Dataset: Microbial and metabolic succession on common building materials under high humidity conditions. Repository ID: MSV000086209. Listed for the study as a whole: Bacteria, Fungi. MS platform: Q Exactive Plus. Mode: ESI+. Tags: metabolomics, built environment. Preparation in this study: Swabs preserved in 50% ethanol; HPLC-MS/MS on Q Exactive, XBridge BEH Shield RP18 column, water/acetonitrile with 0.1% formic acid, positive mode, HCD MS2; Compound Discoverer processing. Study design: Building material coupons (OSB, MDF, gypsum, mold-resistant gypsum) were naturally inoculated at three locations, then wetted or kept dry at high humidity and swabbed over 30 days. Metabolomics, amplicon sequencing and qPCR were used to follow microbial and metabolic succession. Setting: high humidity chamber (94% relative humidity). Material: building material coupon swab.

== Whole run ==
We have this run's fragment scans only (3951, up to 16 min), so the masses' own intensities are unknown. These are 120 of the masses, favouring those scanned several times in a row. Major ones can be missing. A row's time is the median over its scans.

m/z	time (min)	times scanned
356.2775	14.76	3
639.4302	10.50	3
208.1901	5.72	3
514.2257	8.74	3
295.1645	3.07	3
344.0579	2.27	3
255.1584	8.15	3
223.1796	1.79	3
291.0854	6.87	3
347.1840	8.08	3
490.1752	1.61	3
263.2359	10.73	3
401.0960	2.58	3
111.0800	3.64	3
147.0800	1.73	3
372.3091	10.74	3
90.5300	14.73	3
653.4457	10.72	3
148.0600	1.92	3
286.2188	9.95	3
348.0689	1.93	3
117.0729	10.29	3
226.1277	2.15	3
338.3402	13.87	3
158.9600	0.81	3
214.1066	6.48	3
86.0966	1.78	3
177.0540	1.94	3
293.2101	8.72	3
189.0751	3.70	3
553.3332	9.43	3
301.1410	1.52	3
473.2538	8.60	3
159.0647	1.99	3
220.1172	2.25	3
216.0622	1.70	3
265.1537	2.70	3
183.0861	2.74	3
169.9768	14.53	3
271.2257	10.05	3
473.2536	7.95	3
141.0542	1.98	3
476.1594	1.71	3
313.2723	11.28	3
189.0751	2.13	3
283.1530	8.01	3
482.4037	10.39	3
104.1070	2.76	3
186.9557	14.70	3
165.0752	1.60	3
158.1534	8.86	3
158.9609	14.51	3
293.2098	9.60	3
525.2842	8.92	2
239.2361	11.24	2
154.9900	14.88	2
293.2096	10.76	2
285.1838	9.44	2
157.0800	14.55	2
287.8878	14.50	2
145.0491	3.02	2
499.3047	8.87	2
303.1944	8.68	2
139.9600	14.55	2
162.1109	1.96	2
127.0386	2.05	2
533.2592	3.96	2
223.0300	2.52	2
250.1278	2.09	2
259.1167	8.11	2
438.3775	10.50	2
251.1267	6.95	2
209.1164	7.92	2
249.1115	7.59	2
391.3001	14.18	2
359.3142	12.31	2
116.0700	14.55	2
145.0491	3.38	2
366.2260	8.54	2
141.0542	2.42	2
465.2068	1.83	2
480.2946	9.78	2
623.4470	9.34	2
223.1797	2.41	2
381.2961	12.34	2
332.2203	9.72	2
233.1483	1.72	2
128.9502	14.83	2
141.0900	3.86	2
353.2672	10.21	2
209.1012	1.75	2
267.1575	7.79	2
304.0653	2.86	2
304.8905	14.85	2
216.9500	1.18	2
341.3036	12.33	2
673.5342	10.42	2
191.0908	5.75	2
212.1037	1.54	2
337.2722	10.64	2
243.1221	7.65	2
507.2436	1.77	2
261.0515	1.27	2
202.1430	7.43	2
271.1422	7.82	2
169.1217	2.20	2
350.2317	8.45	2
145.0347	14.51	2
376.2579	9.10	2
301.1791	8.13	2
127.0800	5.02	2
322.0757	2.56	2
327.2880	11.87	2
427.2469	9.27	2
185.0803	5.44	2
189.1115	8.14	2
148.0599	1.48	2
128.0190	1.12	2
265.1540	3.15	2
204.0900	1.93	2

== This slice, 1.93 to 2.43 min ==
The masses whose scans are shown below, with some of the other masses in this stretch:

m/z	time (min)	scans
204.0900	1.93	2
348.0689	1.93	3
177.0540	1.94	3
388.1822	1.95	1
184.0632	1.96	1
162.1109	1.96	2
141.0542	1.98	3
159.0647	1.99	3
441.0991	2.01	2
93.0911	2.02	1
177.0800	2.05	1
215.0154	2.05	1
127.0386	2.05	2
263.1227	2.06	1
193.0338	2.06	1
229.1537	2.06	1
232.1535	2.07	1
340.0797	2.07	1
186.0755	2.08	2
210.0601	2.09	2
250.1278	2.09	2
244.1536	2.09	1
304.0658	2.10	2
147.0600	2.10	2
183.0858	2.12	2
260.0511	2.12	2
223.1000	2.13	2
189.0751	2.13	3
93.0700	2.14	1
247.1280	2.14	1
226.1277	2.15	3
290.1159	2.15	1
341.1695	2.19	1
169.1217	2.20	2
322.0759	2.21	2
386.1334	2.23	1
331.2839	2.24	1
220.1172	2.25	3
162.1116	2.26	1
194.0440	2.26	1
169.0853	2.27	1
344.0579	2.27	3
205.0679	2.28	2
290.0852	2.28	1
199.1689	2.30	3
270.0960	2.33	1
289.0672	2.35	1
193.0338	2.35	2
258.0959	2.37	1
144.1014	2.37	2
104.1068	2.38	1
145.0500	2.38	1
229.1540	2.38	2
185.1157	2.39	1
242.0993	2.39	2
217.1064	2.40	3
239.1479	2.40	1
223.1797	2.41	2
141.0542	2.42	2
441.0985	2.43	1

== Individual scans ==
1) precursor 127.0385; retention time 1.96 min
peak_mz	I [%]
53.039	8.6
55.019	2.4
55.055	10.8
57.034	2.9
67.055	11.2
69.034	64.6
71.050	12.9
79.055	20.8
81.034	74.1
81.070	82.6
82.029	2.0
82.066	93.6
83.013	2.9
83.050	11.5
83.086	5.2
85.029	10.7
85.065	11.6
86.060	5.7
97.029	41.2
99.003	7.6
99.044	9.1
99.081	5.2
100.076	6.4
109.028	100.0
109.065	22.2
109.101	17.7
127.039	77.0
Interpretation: Composition C6H7O3+; not identified further. Possibly formed in the source. Estimated probability 0.98.
Assigned peaks:
  m/z 127.039 precursor
  m/z 109.028 C6H5O2+ (loss of H2O)
  m/z 99.044 C5H7O2+ (loss of CO)
  m/z 97.029 C5H5O2+ (loss of CH2O)
  m/z 85.029 C4H5O2+ (loss of C2H2O)
  m/z 83.050 C5H7O+ (loss of CO2)
  m/z 81.034 C5H5O+ (loss of CH2O2)
  m/z 71.050 C4H7O+ (loss of C2O2)
  m/z 69.034 C4H5O+ (loss of C2H2O2)
  m/z 55.055 C4H7+ (loss of C2O3)
  m/z 53.039 C4H5+ (loss of C2H2O3)

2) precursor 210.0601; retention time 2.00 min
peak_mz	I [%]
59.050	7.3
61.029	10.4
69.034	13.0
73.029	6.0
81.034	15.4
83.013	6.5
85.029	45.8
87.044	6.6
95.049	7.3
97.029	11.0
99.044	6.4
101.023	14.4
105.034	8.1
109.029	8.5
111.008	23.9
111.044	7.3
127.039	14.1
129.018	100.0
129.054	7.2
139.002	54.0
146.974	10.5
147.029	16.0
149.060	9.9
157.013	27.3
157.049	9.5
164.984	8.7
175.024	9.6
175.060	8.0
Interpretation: C6H12NO7+; most likely C6H8O7 as [M+NH4]+. No structure assigned. Estimated probability 0.98.
Assigned peaks:
  m/z 175.024 C6H7O6+ (loss of H2O + NH3)
  m/z 157.013 C6H5O5+ (loss of 2 H2O + NH3)
  m/z 147.029 C5H7O5+ (loss of CH5NO2)
  m/z 129.018 C5H5O4+
  m/z 111.008 C5H3O3+
  m/z 101.023 C4H5O3+ (loss of C2H7NO4)
  m/z 99.044 C5H7O2+ (loss of CH5NO5)
  m/z 97.029 C5H5O2+
  m/z 87.044 C4H7O2+ (loss of C2H5NO5)
  m/z 85.029 C4H5O2+ (loss of C2H7NO5)
  m/z 83.013 C4H3O2+
  m/z 81.034 C5H5O+
  m/z 73.029 C3H5O2+ (loss of C3H7NO5)
  m/z 69.034 C4H5O+ (loss of C2H7NO6)
  m/z 61.029 C2H5O2+ (loss of C4H7NO5)
  m/z 59.050 C3H7O+ (loss of C3H5NO6)
Candidates for C6H8O7 [M+NH4]+, with the chance of each:
  49% Citric acid, O=C(O)CC(O)(CC(=O)O)C(=O)O
  5% 2-(dioxiran-3-ylmethyl)-2-hydroxybutanedioic acid, O=C(O)CC(O)(CC1OO1)C(=O)O
  3% 4,5-dehydro-glucuronic acid, O=C(O)C1=C(O)C(O)C(O)C(O)O1
  3% Glucaro-1,4-lactone, O=C1OC(C(O)C(=O)O)C(O)C1O
  40% none of these

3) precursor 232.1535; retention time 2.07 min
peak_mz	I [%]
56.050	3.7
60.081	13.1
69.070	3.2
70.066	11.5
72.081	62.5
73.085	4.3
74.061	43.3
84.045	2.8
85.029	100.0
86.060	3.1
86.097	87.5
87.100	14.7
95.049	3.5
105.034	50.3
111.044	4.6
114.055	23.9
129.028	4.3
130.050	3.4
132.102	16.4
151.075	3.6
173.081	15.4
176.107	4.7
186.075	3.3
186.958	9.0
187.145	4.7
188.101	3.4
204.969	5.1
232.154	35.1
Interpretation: Lipid: CAR 4:0 (C11H21NO4, [M+H]+).
Assigned peaks:
  m/z 232.154 precursor
  m/z 173.081 C8H13O4+ (loss of C3H9N)
  m/z 132.102 C6H14NO2+ (loss of C5H8O2)
  m/z 114.055 C5H8NO2+ (loss of C6H14O2)
  m/z 111.044 C6H7O2+
  m/z 105.034 C7H5O+
  m/z 86.097 C5H12N+ (loss of C6H10O4)
  m/z 85.029 C4H5O2+ (loss of C7H17NO2)
  m/z 74.061 C3H8NO+ (loss of C8H14O3)
  m/z 72.081 C4H10N+ (loss of C7H12O4)
  m/z 70.066 C4H8N+ (loss of C7H14O4)
  m/z 60.081 C3H10N+ (loss of C8H12O4)

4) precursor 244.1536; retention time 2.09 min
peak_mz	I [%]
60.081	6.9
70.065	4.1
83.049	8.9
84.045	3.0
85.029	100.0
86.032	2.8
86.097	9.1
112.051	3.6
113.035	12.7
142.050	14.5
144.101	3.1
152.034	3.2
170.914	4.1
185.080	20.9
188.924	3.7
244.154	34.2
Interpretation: CAR 5:1, C12H21NO4, [M+H]+; acylcarnitine by its class-specific fragments. The chain is known only by its carbons and double bonds.
Assigned peaks:
  m/z 244.154 precursor
  m/z 185.080 C9H13O4+ (loss of C3H9N)
  m/z 142.050 C6H8NO3+ (loss of C6H14O)
  m/z 86.097 C5H12N+ (loss of C7H10O4)
  m/z 85.029 C4H5O2+ (loss of C8H17NO2)
  m/z 83.049 C5H7O+ (loss of C7H15NO3)
  m/z 70.065 C4H8N+ (loss of C8H14O4)
  m/z 60.081 C3H10N+ (loss of C9H12O4)

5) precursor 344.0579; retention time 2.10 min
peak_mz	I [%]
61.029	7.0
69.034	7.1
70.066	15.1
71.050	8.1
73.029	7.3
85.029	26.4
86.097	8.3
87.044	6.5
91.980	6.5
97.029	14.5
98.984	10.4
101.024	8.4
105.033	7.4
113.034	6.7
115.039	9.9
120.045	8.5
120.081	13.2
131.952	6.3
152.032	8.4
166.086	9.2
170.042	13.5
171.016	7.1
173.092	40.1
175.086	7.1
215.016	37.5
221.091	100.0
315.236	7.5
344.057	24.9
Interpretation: Composition C11H15NNaO10+; not identified further. This scan alone may not settle the call.

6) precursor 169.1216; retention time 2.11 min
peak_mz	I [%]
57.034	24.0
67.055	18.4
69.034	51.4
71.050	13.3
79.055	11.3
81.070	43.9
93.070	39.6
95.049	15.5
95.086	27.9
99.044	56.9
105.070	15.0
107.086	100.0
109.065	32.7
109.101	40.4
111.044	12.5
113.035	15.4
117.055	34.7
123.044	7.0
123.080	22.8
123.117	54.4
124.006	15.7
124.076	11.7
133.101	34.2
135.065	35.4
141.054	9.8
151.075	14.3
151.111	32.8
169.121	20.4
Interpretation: Composition C10H17O2+; not identified further. Estimated probability 1.00.
Assigned peaks:
  m/z 169.121 precursor
  m/z 151.111 C10H15O+ (loss of H2O)
  m/z 133.101 C10H13+ (loss of 2 H2O)
  m/z 123.117 C9H15+ (loss of CH2O2)
  m/z 123.080 C8H11O+ (loss of C2H6O)
  m/z 111.044 C6H7O2+ (loss of C4H10)
  m/z 109.101 C8H13+ (loss of C2H4O2)
  m/z 109.065 C7H9O+ (loss of C3H8O)
  m/z 107.086 C8H11+ (loss of C2H6O2)
  m/z 105.070 C8H9+
  m/z 99.044 C5H7O2+ (loss of C5H10)
  m/z 95.086 C7H11+ (loss of C3H6O2)
  m/z 95.049 C6H7O+ (loss of C4H10O)
  m/z 93.070 C7H9+ (loss of C3H8O2)
  m/z 81.070 C6H9+ (loss of C4H8O2)
  m/z 79.055 C6H7+ (loss of C4H10O2)
  m/z 71.050 C4H7O+ (loss of C6H10O)
  m/z 69.034 C4H5O+ (loss of C6H12O)
  m/z 67.055 C5H7+ (loss of C5H10O2)
  m/z 57.034 C3H5O+ (loss of C7H12O)

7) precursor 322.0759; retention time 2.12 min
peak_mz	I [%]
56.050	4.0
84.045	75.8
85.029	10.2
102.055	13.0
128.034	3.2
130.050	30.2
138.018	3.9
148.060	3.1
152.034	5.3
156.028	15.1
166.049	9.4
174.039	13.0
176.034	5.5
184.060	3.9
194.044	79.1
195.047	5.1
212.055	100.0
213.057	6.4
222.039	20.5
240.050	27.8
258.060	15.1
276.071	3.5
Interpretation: C11H16NO10+; most likely C11H15NO10 as [M+H]+. No structure assigned. Estimated probability 1.00.
Assigned peaks:
  m/z 258.060 C10H12NO7+ (loss of CH2O2 + H2O)
  m/z 240.050 C10H10NO6+
  m/z 222.039 C10H8NO5+
  m/z 212.055 C9H10NO5+ (loss of C2H6O5)
  m/z 194.044 C9H8NO4+
  m/z 176.034 C9H6NO3+
  m/z 174.039 C6H8NO5+ (loss of C5H8O5)
  m/z 166.049 C8H8NO3+ (loss of C3H8O7)
  m/z 156.028 C6H6NO4+ (loss of C5H10O6)
  m/z 152.034 C7H6NO3+ (loss of C4H10O7)
  m/z 130.050 C5H8NO3+ (loss of C6H8O7)
  m/z 102.055 C4H8NO2+
  m/z 85.029 C4H5O2+
  m/z 84.045 C4H6NO+
  m/z 56.050 C3H6N+

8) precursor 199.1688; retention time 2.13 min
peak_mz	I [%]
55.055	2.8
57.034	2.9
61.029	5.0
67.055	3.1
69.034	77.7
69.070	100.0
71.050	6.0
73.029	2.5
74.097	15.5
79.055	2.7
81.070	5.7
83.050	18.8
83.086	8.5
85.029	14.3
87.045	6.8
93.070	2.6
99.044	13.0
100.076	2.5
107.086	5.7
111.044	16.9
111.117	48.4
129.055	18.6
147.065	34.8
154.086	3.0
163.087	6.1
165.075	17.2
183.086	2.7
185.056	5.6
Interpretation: Composition C12H23O2+; not identified further. Estimated probability 0.91.
Assigned peaks:
  m/z 111.117 C8H15+ (loss of C4H8O2)
  m/z 107.086 C8H11+
  m/z 99.044 C5H7O2+ (loss of C7H16)
  m/z 87.045 C4H7O2+ (loss of C8H16)
  m/z 85.029 C4H5O2+ (loss of C8H18)
  m/z 83.086 C6H11+ (loss of C6H12O2)
  m/z 83.050 C5H7O+ (loss of C7H16O)
  m/z 81.070 C6H9+ (loss of C6H14O2)
  m/z 71.050 C4H7O+ (loss of C8H16O)
  m/z 69.070 C5H9+ (loss of C7H14O2)
  m/z 69.034 C4H5O+ (loss of C8H18O)
  m/z 61.029 C2H5O2+ (loss of C10H18)

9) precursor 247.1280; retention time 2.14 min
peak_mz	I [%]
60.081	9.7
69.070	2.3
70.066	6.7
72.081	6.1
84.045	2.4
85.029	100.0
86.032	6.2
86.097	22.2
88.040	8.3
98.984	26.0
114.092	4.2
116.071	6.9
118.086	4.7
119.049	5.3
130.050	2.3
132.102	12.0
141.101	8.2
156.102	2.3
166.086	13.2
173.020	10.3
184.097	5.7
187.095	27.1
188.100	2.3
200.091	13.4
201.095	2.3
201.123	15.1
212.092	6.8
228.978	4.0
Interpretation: C10H19N2O5+; most likely C10H18N2O5 as [M+H]+. No structure assigned. Estimated probability 0.99.
Assigned peaks:
  m/z 212.092 C10H14NO4+ (loss of H2O + NH3)
  m/z 201.123 C9H17N2O3+ (loss of CH2O2)
  m/z 200.091 C9H14NO4+ (loss of CH5NO)
  m/z 184.097 C9H14NO3+ (loss of CH5NO2)
  m/z 166.086 C9H12NO2+
  m/z 141.101 C7H13N2O+ (loss of C3H6O4)
  m/z 132.102 C6H14NO2+ (loss of C4H5NO3)
  m/z 119.049 C8H7O+
  m/z 118.086 C5H12NO2+ (loss of C5H7NO3)
  m/z 116.071 C5H10NO2+ (loss of C5H9NO3)
  m/z 114.092 C6H12NO+ (loss of C4H7NO4)
  m/z 88.040 C3H6NO2+ (loss of C7H13NO3)
  m/z 86.097 C5H12N+ (loss of C5H7NO5)
  m/z 85.029 C4H5O2+ (loss of C6H14N2O3)
  m/z 72.081 C4H10N+ (loss of C6H9NO5)
  m/z 70.066 C4H8N+ (loss of C6H11NO5)
  m/z 60.081 C3H10N+ (loss of C7H9NO5)

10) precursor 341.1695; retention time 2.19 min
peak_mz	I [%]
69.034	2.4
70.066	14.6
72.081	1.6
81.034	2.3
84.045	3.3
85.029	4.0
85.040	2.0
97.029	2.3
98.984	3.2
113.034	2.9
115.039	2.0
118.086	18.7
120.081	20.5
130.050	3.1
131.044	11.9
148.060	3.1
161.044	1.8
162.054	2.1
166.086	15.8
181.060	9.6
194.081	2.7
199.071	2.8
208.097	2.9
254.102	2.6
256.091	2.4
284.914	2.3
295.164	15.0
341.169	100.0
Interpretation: C16H25N2O6+; most likely C16H24N2O6 as [M+H]+. No structure assigned. Estimated probability 0.75.
Assigned peaks:
  m/z 341.169 precursor
  m/z 295.164 C15H23N2O4+ (loss of CH2O2)
  m/z 254.102 C12H16NO5+ (loss of C4H9NO)
  m/z 208.097 C11H14NO3+ (loss of C5H11NO3)
  m/z 199.071 C8H11N2O4+ (loss of C8H14O2)
  m/z 194.081 C10H12NO3+ (loss of C6H13NO3)
  m/z 181.060 C8H9N2O3+ (loss of C8H16O3)
  m/z 166.086 C9H12NO2+ (loss of C7H13NO4)
  m/z 162.054 C9H8NO2+ (loss of C7H17NO4)
  m/z 161.044 C6H9O5+ (loss of C10H16N2O)
  m/z 148.060 C5H10NO4+ (loss of C11H15NO2)
  m/z 131.044 C4H7N2O3+
  m/z 130.050 C5H8NO3+
  m/z 120.081 C8H10N+
  m/z 118.086 C5H12NO2+
  m/z 115.039 C5H7O3+
  m/z 113.034 C4H5N2O2+
  m/z 97.029 C5H5O2+
  m/z 85.040 C3H5N2O+
  m/z 85.029 C4H5O2+
  m/z 84.045 C4H6NO+
  m/z 81.034 C5H5O+
  m/z 72.081 C4H10N+
  m/z 70.066 C4H8N+
  m/z 69.034 C4H5O+
Candidates for C16H24N2O6 [M+H]+, with the chance of each:
  10% Miridesap, O=C(O)C1CCCN1C(=O)CCCCC(=O)N1CCCC1C(=O)O
  90% none of these

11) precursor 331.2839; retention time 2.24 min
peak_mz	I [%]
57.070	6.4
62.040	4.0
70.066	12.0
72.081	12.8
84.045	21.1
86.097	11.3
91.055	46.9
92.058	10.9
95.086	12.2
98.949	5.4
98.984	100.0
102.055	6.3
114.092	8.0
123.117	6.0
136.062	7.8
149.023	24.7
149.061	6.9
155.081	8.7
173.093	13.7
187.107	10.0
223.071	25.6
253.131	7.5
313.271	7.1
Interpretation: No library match. No formula scored well. Fragments with one fitting formula: 114.092 C6H12NO+, 102.055 C4H8NO2+, 95.086 C7H11+, 91.055 C7H7+, 86.097 C5H12N+, 84.045 C4H6NO+, 72.081 C4H10N+, 70.066 C4H8N+, 57.070 C4H9+. Commonly read as 91.055 (benzyl or tropylium), 84.045 (glutamate or glutamine fragment), though other structures fit.

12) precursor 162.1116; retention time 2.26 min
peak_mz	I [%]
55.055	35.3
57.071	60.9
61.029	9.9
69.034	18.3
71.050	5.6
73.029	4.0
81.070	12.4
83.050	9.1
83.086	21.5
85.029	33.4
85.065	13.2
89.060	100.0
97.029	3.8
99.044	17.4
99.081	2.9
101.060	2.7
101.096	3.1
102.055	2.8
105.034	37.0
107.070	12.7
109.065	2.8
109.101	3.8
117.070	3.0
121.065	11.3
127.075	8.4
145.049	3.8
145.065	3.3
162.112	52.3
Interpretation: Best ion formula, uncertain: C7H16NO3+. Estimated probability 0.86.
Assigned peaks:
  m/z 162.112 precursor
  m/z 127.075 C7H11O2+ (loss of H2O + NH3)
  m/z 107.070 C4H11O3+ (loss of C3H5N)
  m/z 99.044 C5H7O2+
  m/z 89.060 C4H9O2+ (loss of C3H7NO)
  m/z 85.065 C5H9O+ (loss of C2H7NO2)
  m/z 85.029 C4H5O2+
  m/z 83.086 C6H11+ (loss of CH5NO3)
  m/z 83.050 C5H7O+
  m/z 81.070 C6H9+
  m/z 73.029 C3H5O2+ (loss of C4H11NO)
  m/z 71.050 C4H7O+ (loss of C3H9NO2)
  m/z 69.034 C4H5O+
  m/z 61.029 C2H5O2+ (loss of C5H11NO)
  m/z 57.071 C4H9+ (loss of C3H7NO3)
  m/z 55.055 C4H7+ (loss of C3H9NO3)

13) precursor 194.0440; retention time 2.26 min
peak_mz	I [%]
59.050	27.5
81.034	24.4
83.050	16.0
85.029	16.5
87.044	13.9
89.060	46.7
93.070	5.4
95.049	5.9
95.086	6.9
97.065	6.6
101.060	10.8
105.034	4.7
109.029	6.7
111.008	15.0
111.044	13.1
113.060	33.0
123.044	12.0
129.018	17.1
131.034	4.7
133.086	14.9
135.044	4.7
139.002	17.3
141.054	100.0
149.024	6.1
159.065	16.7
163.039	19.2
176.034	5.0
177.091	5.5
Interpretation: Best ion formula, uncertain: C9H8NO4+.

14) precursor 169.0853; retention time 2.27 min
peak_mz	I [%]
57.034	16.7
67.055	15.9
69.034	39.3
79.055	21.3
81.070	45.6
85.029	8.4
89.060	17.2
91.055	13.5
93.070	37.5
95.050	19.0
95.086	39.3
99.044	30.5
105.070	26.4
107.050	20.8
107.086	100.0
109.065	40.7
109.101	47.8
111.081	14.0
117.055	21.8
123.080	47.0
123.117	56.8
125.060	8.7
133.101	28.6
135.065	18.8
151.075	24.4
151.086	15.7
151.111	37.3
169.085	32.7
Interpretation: C9H13O3+; most likely C9H12O3 as [M+H]+. No structure assigned. Estimated probability 0.74.
Assigned peaks:
  m/z 169.085 precursor
  m/z 151.075 C9H11O2+ (loss of H2O)
  m/z 125.060 C7H9O2+ (loss of C2H4O)
  m/z 123.080 C8H11O+ (loss of CH2O2)
  m/z 117.055 C5H9O3+ (loss of C4H4)
  m/z 111.081 C7H11O+ (loss of C2H2O2)
  m/z 109.065 C7H9O+ (loss of C2H4O2)
  m/z 107.086 C8H11+ (loss of CH2O3)
  m/z 107.050 C7H7O+ (loss of C2H6O2)
  m/z 105.070 C8H9+ (loss of CH2O2 + H2O)
  m/z 99.044 C5H7O2+ (loss of C4H6O)
  m/z 95.086 C7H11+ (loss of C2H2O3)
  m/z 95.050 C6H7O+ (loss of C3H6O2)
  m/z 93.070 C7H9+ (loss of C2H4O3)
  m/z 91.055 C7H7+ (loss of C2H6O3)
  m/z 89.060 C4H9O2+ (loss of C5H4O)
  m/z 85.029 C4H5O2+ (loss of C5H8O)
  m/z 81.070 C6H9+ (loss of C3H4O3)
  m/z 79.055 C6H7+ (loss of C3H6O3)
  m/z 69.034 C4H5O+ (loss of C5H8O2)
  m/z 67.055 C5H7+ (loss of C4H6O3)
  m/z 57.034 C3H5O+ (loss of C6H8O2)

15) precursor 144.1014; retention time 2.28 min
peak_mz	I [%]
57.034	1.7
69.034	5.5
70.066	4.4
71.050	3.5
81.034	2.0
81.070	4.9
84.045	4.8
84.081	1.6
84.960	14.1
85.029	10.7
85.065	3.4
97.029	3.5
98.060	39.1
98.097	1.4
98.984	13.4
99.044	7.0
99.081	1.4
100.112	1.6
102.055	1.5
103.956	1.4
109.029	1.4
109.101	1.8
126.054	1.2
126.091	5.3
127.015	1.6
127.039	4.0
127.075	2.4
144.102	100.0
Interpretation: Composition C7H14NO2+; not identified further. Estimated probability 0.97.
Assigned peaks:
  m/z 144.102 precursor
  m/z 127.075 C7H11O2+ (loss of NH3)
  m/z 126.091 C7H12NO+ (loss of H2O)
  m/z 100.112 C6H14N+ (loss of CO2)
  m/z 99.044 C5H7O2+ (loss of C2H7N)
  m/z 98.060 C5H8NO+ (loss of C2H6O)
  m/z 85.065 C5H9O+ (loss of C2H5NO)
  m/z 85.029 C4H5O2+ (loss of C3H9N)
  m/z 84.081 C5H10N+ (loss of C2H4O2)
  m/z 84.045 C4H6NO+ (loss of C3H8O)
  m/z 81.070 C6H9+ (loss of CH5NO2)
  m/z 81.034 C5H5O+
  m/z 71.050 C4H7O+ (loss of C3H7NO)
  m/z 70.066 C4H8N+ (loss of C3H6O2)
  m/z 69.034 C4H5O+ (loss of C3H9NO)
  m/z 57.034 C3H5O+ (loss of C4H9NO)

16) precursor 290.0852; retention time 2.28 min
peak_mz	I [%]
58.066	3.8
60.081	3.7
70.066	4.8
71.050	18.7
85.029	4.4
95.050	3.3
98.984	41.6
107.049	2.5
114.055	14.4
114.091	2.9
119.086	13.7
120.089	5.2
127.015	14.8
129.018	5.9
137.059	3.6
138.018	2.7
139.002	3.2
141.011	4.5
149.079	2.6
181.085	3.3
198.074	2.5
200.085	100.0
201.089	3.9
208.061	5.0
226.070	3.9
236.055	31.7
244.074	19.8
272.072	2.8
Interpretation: Composition C10H13N5NaO4+; not identified further. This ion alone may not settle the call. Estimated probability 0.92.
Assigned peaks:
  m/z 129.018 C5H5O4+ (loss of C5H8N5Na)
  m/z 127.015 C7H4NaO+ (loss of C3H9N5O3)
  m/z 114.055 C5H8NO2+ (loss of C5H5N4NaO2)
  m/z 85.029 C4H5O2+
  m/z 71.050 C4H7O+
  m/z 70.066 C4H8N+

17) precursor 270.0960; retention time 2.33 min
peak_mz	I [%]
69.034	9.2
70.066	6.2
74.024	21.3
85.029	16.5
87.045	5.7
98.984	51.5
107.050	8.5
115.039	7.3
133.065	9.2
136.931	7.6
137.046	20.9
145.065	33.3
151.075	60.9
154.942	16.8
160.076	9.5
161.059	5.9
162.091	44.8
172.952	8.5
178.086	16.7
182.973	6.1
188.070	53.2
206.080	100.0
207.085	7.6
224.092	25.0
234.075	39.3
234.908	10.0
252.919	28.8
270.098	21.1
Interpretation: C12H16NO6+; most likely C12H15NO6 as [M+H]+. No structure assigned. Estimated probability 0.96.
Assigned peaks:
  m/z 270.098 precursor
  m/z 224.092 C11H14NO4+ (loss of CH2O2)
  m/z 206.080 C11H12NO3+ (loss of CH2O2 + H2O)
  m/z 188.070 C11H10NO2+
  m/z 178.086 C10H12NO2+ (loss of C2H4O4)
  m/z 162.091 C10H12NO+ (loss of C2H4O5)
  m/z 161.059 C10H9O2+ (loss of C2H7NO4)
  m/z 160.076 C10H10NO+ (loss of C2H6O5)
  m/z 151.075 C9H11O2+ (loss of C3H5NO4)
  m/z 145.065 C10H9O+ (loss of C2H7NO5)
  m/z 133.065 C9H9O+ (loss of C3H7NO5)
  m/z 115.039 C5H7O3+ (loss of C7H9NO3)
  m/z 107.050 C7H7O+ (loss of C5H9NO5)
  m/z 87.045 C4H7O2+ (loss of C8H9NO4)
  m/z 85.029 C4H5O2+ (loss of C8H11NO4)
  m/z 74.024 C2H4NO2+ (loss of C10H12O4)
  m/z 70.066 C4H8N+
  m/z 69.034 C4H5O+
Candidates for C12H15NO6 [M+H]+, with the chance of each:
  19% NC(CC(O)(Cc1ccc(O)cc1)C(=O)O)C(=O)O
  81% none of these

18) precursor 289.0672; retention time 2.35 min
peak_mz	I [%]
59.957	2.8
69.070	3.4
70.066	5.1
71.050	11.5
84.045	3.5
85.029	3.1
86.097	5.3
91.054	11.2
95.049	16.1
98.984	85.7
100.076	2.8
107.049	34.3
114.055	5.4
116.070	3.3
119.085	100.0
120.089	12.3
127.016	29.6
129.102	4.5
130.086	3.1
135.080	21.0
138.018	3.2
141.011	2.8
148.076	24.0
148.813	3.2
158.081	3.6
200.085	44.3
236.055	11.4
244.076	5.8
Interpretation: Best ion formula, uncertain: C8H18O9P+. This scan alone may not settle the call. Some main peaks are unassigned, so the spectrum may be mixed.

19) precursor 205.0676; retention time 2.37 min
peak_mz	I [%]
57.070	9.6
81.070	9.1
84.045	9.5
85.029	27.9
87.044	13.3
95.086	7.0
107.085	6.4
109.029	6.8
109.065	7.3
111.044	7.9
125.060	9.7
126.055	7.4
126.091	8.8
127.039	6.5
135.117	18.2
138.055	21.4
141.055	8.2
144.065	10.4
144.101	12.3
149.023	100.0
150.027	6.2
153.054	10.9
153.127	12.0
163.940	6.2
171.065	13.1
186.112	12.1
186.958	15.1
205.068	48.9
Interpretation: Composition C6H14NaO6+; not identified further. This ion alone may not settle the call. Some main peaks are unassigned, so the spectrum may be mixed.

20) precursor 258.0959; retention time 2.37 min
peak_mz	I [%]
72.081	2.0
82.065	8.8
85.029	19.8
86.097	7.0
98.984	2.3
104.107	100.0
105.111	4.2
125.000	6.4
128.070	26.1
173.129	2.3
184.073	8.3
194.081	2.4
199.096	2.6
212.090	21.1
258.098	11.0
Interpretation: Composition C11H16NO6+; not identified further. This scan alone may not settle the call.

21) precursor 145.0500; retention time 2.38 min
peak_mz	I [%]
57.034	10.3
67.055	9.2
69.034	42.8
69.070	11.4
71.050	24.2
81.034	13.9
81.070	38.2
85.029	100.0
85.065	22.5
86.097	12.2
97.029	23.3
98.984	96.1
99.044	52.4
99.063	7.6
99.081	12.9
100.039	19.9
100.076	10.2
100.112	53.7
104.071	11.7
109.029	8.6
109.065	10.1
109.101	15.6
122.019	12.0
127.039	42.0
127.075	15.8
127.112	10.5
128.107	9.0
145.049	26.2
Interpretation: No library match. No formula scored well. Losses from the precursor: CH2O2 to 99.044, C2H4O2 to 85.029, CH2O2 + H2O to 81.034, C2H2O3 to 71.050. Fragments with one fitting formula: 127.039 C6H7O3+, 100.039 C4H6NO2+, 99.044 C5H7O2+, 97.029 C5H5O2+, 85.065 C5H9O+, 85.029 C4H5O2+, 81.034 C5H5O+, 71.050 C4H7O+, 69.070 C5H9+, 69.034 C4H5O+, 67.055 C5H7+.

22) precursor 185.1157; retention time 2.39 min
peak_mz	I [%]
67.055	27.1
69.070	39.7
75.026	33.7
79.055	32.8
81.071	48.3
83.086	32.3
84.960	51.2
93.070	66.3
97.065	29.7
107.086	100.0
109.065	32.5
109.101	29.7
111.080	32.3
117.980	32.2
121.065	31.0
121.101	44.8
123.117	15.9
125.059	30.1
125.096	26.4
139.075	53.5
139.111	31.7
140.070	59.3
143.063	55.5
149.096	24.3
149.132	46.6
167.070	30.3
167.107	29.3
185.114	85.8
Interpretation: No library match. No formula scored well. Losses from the precursor: H2O to 167.107, CH2O2 to 139.111, C2H6O to 139.075, CH2O2 + H2O to 121.101. Fragments with one fitting formula: 140.070 C7H10NO2+, 139.111 C9H15O+, 125.096 C8H13O+, 125.059 C7H9O2+, 123.117 C9H15+, 121.101 C9H13+, 111.080 C7H11O+, 109.101 C8H13+, 109.065 C7H9O+, 107.086 C8H11+, 97.065 C6H9O+, 93.070 C7H9+, 83.086 C6H11+, 79.055 C6H7+, 69.070 C5H9+, 67.055 C5H7+.

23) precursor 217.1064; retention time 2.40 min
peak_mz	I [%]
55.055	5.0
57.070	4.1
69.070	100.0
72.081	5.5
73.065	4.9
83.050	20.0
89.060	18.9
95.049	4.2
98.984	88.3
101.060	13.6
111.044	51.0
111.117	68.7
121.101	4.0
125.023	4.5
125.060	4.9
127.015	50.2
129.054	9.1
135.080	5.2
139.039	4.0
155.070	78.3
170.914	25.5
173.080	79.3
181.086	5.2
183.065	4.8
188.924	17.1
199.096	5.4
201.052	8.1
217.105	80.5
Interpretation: C10H17O5+; most likely C10H16O5 as [M+H]+. No structure assigned. This scan alone may not settle the call. Estimated probability 0.82.
Assigned peaks:
  m/z 217.105 precursor
  m/z 199.096 C10H15O4+ (loss of H2O)
  m/z 183.065 C9H11O4+
  m/z 181.086 C10H13O3+ (loss of 2 H2O)
  m/z 173.080 C8H13O4+ (loss of C2H4O)
  m/z 155.070 C8H11O3+ (loss of C2H6O2)
  m/z 135.080 C9H11O+
  m/z 129.054 C6H9O3+ (loss of C4H8O2)
  m/z 125.060 C7H9O2+ (loss of C3H8O3)
  m/z 111.117 C8H15+ (loss of C2H2O5)
  m/z 111.044 C6H7O2+ (loss of C4H10O3)
  m/z 101.060 C5H9O2+ (loss of C5H8O3)
  m/z 95.049 C6H7O+ (loss of C4H10O4)
  m/z 89.060 C4H9O2+ (loss of C6H8O3)
  m/z 83.050 C5H7O+ (loss of C5H10O4)
  m/z 73.065 C4H9O+ (loss of C6H8O4)
  m/z 69.070 C5H9+ (loss of C5H8O5)
  m/z 57.070 C4H9+ (loss of C6H8O5)
  m/z 55.055 C4H7+ (loss of C6H10O5)
Candidates, with the chance of each:
  26% Lactone G (AA-DEG), O=C1CCCCC(=O)OCCOCCO1 as [M+H]+
  8% bis(2-hydroxyethyl) hexanedioate, O=C(CCCCC(=O)OCCO)OCCO as [M+H-H2O]+
  3% 6-[2-(2-hydroxyethoxy)ethoxy]-6-oxohexanoic acid, O=C(O)CCCCC(=O)OCCOCCO as [M+H-H2O]+
  63% none of these

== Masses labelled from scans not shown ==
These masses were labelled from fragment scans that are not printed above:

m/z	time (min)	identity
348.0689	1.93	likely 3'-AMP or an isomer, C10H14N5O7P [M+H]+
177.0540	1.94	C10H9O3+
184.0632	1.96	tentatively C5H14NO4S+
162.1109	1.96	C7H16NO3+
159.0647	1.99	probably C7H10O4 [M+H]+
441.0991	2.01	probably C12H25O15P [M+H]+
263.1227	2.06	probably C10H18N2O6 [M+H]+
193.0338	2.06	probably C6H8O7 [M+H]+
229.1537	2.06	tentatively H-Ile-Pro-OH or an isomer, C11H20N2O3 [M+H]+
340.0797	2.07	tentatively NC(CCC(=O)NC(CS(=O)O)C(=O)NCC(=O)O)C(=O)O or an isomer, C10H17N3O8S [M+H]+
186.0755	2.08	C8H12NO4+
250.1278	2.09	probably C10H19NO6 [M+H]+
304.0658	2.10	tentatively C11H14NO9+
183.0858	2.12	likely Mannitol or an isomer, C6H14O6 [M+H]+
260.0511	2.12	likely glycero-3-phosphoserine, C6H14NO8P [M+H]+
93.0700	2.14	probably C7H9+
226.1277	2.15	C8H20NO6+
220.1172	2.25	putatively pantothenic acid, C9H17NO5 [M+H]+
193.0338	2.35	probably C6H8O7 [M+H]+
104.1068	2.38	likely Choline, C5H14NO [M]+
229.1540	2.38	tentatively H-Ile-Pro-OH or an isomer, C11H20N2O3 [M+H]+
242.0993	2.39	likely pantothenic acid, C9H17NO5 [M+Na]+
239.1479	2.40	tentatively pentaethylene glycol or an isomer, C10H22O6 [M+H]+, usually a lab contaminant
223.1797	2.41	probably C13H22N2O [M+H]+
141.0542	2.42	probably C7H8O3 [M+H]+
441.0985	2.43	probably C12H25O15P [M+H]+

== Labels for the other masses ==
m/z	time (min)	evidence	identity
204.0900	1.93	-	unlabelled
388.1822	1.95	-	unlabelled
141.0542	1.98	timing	probably [M+H-H2O]+ of the molecule that gives 159.0647 (C7H10O4)
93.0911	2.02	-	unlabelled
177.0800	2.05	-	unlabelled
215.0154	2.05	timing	probably [M+Na]+ of the molecule that gives 193.0338 (C6H8O7)
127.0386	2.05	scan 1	C6H7O3+
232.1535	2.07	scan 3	CAR 4:0, C11H21NO4 [M+H]+
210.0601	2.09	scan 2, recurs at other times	probably C6H8O7 [M+NH4]+ (perhaps background, or a peak's tail)
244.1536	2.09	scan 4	CAR 5:1, C12H21NO4 [M+H]+
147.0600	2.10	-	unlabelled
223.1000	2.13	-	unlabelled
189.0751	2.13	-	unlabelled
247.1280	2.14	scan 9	probably C10H18N2O5 [M+H]+
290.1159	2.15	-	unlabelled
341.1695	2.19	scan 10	probably C16H24N2O6 [M+H]+
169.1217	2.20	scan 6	C10H17O2+
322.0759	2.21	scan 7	probably C11H15NO10 [M+H]+
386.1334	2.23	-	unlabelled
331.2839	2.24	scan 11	unlabelled
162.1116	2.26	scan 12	tentatively C7H16NO3+
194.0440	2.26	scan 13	tentatively C9H8NO4+
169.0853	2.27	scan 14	probably C9H12O3 [M+H]+
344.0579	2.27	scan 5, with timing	probably [M+Na]+ of the molecule that gives 322.0759 (C11H15NO10)
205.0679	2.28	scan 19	probably C6H14NaO6+ (the spectrum may be mixed)
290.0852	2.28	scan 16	probably C10H13N5NaO4+
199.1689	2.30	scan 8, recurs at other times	C12H23O2+ (perhaps background, or a peak's tail)
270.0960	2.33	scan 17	probably C12H15NO6 [M+H]+
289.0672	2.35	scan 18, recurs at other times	tentatively C8H18O9P+ (the spectrum may be mixed) (perhaps background, or a peak's tail)
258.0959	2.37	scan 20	probably C11H16NO6+
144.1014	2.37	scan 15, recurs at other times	C7H14NO2+ (perhaps background, or a peak's tail)
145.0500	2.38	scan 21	unlabelled
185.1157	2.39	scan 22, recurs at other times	unlabelled (perhaps background, or a peak's tail)
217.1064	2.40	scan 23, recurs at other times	probably C10H16O5 [M+H]+ (perhaps background, or a peak's tail)

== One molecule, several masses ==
- At 1.99 min, 2 masses probably come from one molecule, C7H10O4: 159.0647 [M+H]+ and 141.0542 [M+H-H2O]+.
- At 2.06 min, 2 masses probably come from one molecule, C6H8O7: 193.0338 [M+H]+ and 215.0154 [M+Na]+.
- At 2.21 min, 2 masses probably come from one molecule, C11H15NO10: 322.0759 [M+H]+ and 344.0579 [M+Na]+.